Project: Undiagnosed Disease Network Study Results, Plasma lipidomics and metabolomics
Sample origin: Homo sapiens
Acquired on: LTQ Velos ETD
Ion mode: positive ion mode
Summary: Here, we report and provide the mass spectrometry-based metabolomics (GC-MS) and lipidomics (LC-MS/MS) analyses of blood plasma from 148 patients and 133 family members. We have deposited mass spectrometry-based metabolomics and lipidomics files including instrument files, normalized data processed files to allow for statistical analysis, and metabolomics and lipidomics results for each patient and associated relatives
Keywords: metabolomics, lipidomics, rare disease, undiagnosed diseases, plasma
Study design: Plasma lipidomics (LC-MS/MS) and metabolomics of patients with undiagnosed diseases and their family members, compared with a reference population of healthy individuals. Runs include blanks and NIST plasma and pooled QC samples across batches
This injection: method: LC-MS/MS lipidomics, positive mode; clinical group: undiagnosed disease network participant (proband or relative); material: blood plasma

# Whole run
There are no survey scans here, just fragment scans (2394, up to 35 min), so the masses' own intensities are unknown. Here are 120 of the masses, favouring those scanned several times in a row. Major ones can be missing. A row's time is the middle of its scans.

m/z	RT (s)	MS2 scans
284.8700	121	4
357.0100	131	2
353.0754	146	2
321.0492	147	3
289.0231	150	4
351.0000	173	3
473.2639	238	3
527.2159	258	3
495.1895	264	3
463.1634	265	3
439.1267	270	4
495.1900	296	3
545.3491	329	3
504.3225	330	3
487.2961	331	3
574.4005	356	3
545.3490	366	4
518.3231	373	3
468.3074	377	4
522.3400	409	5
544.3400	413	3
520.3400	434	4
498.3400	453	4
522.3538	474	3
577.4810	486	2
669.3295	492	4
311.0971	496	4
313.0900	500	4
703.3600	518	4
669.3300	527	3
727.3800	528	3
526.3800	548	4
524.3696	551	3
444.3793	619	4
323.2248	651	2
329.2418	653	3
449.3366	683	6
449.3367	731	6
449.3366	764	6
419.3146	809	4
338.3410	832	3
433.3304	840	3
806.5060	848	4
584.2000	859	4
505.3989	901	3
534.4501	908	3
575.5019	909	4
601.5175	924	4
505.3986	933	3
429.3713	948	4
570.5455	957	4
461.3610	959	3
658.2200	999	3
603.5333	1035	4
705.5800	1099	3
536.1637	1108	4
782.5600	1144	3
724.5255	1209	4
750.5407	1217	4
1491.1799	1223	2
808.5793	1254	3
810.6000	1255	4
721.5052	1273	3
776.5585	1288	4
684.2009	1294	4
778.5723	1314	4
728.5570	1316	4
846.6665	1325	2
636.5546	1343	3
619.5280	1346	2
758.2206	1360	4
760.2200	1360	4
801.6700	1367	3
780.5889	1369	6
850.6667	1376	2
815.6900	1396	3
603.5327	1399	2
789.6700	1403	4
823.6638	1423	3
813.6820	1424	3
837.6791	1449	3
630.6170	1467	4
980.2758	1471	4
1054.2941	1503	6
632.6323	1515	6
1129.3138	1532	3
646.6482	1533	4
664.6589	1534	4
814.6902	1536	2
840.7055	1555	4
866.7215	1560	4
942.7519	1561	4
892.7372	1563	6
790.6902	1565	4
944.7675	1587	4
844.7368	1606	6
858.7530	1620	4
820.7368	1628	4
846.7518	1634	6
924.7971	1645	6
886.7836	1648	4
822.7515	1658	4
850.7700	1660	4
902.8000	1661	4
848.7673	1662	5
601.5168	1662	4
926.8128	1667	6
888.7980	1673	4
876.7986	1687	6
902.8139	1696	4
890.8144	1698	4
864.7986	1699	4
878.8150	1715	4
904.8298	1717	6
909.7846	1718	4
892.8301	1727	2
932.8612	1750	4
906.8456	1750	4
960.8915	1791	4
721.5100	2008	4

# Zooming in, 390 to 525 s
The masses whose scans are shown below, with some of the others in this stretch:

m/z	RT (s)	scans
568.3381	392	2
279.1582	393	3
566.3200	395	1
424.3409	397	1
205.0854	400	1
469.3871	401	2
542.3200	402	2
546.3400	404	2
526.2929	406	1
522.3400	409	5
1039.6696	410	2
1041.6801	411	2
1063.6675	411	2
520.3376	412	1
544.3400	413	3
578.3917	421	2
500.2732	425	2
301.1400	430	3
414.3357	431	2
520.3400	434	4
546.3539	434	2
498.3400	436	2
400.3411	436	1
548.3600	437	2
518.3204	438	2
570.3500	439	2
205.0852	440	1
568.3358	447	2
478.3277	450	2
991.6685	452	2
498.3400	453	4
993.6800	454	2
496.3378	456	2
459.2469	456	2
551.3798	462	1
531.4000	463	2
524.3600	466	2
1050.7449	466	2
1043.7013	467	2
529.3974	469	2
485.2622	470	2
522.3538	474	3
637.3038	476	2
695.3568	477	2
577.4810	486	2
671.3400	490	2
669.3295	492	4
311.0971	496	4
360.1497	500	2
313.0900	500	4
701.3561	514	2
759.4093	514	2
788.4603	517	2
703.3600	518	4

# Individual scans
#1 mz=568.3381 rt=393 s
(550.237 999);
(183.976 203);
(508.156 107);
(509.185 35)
Composition C30H51NO7P+; not identified further. This scan alone may not settle the call. Some main peaks are unassigned, so the spectrum may be mixed.

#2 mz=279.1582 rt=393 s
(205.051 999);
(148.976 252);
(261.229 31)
Best ion formula, uncertain: C16H23O4+. Some main peaks are unassigned, so the spectrum may be mixed.

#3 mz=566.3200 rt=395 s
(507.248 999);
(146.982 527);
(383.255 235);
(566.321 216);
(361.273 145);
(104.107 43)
Likely the lipid LPC 20:4 (C28H50NO7P, [M+Na]+).
Peak assignments: 104.107 = C5H14NO+ | 146.982 = C2H5NaO4P+ | 361.273 = C23H37O3+ | 507.248 = C25H41NaO7P+ loss of C3H9N | 566.321 = precursor

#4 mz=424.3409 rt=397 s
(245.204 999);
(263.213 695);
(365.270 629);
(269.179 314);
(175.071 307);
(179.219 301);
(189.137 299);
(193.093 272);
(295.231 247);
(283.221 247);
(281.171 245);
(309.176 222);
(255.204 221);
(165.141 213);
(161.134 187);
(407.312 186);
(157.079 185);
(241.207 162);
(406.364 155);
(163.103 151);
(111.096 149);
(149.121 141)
Best ion formula, uncertain: C25H46NO4+. This scan alone may not settle the call.

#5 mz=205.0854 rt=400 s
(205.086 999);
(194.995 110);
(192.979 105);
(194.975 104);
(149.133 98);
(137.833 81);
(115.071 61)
Best ion formula, uncertain: C12H13O3+. This scan alone may not settle the call.

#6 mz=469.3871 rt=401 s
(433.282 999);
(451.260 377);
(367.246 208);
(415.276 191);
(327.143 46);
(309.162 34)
Best ion formula, uncertain: C28H53O5+. This scan alone may not settle the call. Some main peaks are unassigned, so the spectrum may be mixed.

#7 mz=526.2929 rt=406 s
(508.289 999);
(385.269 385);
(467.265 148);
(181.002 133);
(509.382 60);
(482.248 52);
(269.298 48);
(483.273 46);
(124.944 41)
Best ion formula, uncertain: C30H36N7O2+. This scan alone may not settle the call.

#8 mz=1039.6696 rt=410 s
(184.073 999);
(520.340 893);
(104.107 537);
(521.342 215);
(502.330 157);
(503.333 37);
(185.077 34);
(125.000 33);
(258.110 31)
Best ion formula, uncertain: C52H101N2O14P2+. Class: Glycerophospholipids.
Peak assignments: 104.107 = C5H14NO+ | 184.073 = C5H15NO4P+

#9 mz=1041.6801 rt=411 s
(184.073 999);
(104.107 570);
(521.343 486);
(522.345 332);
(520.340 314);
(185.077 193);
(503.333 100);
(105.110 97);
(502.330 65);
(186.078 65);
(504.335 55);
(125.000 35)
Best ion formula, uncertain: C52H101N2O14P2+. The selected precursor is its M+2 isotope peak.

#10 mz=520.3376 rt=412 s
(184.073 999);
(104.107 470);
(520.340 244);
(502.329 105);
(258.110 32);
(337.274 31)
Level 3: LPC 18:2 | C26H50NO7P | [M+H]+. The chain is known only by its carbons and double bonds.
Peak assignments: 104.107 = C5H14NO+ | 184.073 = C5H15NO4P+ | 502.329 = C26H49NO6P+ loss of H2O | 520.340 = precursor

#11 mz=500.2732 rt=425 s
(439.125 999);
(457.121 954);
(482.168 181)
Composition C23H44NNaO7P+; not identified further. This scan alone may not settle the call. Some main peaks are unassigned, so the spectrum may be mixed.

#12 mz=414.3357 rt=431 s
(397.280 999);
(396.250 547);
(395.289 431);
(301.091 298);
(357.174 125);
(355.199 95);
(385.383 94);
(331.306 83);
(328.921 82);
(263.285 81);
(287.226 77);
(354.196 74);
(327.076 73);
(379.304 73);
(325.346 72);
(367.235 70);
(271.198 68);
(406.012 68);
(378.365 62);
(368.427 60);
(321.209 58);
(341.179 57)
Best ion formula, uncertain: C27H44NO2+.

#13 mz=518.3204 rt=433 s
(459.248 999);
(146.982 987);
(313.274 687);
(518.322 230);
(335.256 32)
A weak lead: LPC 16:0, C24H50NO7P, [M+Na]+.
Peak assignments: 146.982 = C2H5NaO4P+ | 313.274 = C19H37O3+ | 459.248 = C21H41NaO7P+ loss of C3H9N | 518.322 = precursor

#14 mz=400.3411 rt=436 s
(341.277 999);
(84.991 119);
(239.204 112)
Best ion formula, uncertain: C23H46NO4+. Some main peaks are unassigned, so the spectrum may be mixed.

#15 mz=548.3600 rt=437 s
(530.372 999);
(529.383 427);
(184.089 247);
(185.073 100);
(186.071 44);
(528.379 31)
Best ion formula, uncertain: C28H53NO7P+. The selected precursor is its M+2 isotope peak.

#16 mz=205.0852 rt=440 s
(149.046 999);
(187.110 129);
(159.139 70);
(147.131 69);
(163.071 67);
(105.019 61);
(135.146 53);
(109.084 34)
Best ion formula, uncertain: C12H13O3+. This scan alone may not settle the call. Some main peaks are unassigned, so the spectrum may be mixed.

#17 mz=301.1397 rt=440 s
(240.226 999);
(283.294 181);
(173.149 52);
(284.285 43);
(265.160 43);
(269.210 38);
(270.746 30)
Composition C16H22NaO4+; not identified further. This ion alone may not settle the call. Some main peaks are unassigned, so the spectrum may be mixed.

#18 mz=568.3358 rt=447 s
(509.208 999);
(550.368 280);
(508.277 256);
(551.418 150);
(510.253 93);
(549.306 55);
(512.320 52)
Composition C28H52NNaO7P+; not identified further. This scan alone may not settle the call. Some main peaks are unassigned, so the spectrum may be mixed.

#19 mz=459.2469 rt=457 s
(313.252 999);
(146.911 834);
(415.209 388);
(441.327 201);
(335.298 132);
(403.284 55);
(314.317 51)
Best ion formula, uncertain: C21H41NaO7P+. This scan alone may not settle the call.

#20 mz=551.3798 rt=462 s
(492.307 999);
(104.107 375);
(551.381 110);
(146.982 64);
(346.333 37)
Precursor loses C3H9N to 492.307. Low-mass fragments fit 104.107 C5H14NO+. Commonly read as 104.107 (choline), though other structures fit. No confident formula. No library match.

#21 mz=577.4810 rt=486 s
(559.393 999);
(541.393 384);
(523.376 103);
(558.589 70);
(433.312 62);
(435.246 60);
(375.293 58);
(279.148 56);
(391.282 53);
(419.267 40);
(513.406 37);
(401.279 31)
Composition C36H65O5+; not identified further. This scan alone may not settle the call. Some main peaks are unassigned, so the spectrum may be mixed.

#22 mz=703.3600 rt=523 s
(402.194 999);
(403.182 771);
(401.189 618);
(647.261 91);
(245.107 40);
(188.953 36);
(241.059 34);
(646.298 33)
Best ion formula, uncertain: C35H59O10P2+. The selected precursor is its M+2 isotope peak.

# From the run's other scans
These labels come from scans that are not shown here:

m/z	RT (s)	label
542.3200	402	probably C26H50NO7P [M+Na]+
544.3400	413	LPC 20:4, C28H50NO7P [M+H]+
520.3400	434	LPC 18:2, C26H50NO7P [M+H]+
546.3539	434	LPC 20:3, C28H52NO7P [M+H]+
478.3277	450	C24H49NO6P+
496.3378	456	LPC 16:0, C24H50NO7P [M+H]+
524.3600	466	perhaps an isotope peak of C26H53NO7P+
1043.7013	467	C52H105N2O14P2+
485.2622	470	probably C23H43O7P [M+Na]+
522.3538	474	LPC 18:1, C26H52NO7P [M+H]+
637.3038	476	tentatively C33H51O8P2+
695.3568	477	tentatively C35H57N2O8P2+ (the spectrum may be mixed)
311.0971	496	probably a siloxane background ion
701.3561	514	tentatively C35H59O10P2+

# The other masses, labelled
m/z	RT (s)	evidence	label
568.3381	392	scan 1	probably C30H51NO7P+ (the spectrum may be mixed)
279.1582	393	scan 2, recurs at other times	tentatively C16H23O4+ (the spectrum may be mixed) (perhaps background, or a peak's tail)
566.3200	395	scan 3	likely LPC 20:4, C28H50NO7P [M+Na]+
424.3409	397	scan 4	tentatively C25H46NO4+
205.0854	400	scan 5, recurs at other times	tentatively C12H13O3+ (perhaps background, or a peak's tail)
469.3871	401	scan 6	tentatively C28H53O5+ (the spectrum may be mixed)
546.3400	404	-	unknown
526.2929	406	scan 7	tentatively C30H36N7O2+
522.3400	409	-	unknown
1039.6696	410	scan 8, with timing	probably [2M+H]+ of the molecule that gives 520.3376 (LPC 18:2)
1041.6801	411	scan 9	perhaps an isotope peak of C52H101N2O14P2+
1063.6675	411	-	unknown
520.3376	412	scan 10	LPC 18:2, C26H50NO7P [M+H]+
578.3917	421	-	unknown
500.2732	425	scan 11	probably C23H44NNaO7P+ (the spectrum may be mixed)
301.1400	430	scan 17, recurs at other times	probably C16H22NaO4+ (the spectrum may be mixed) (perhaps background, or a peak's tail)
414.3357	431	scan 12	tentatively C27H44NO2+
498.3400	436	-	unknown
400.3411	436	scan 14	tentatively C23H46NO4+ (the spectrum may be mixed)
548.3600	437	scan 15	perhaps an isotope peak of C28H53NO7P+
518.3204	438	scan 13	tentatively LPC 16:0, C24H50NO7P [M+Na]+
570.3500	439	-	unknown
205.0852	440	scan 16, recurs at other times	tentatively C12H13O3+ (the spectrum may be mixed) (perhaps background, or a peak's tail)
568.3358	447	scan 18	probably C28H52NNaO7P+ (the spectrum may be mixed)
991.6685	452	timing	probably [2M+H]+ of the molecule that gives 496.3378 (LPC 16:0)
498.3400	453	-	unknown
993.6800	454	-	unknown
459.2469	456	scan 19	tentatively C21H41NaO7P+
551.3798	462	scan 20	unknown
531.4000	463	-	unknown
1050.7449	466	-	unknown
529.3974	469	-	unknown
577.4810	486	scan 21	probably C36H65O5+ (the spectrum may be mixed)
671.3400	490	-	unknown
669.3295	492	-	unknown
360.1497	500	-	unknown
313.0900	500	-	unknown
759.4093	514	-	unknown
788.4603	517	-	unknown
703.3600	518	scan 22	perhaps an isotope peak of C35H59O10P2+

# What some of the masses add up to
- At 412 s, 2 masses probably come from one molecule, LPC 18:2 (C26H50NO7P): 520.3376 [M+H]+ and 1039.6696 [2M+H]+.
- At 456 s, 2 masses probably come from one molecule, LPC 16:0 (C24H50NO7P): 496.3378 [M+H]+ and 991.6685 [2M+H]+.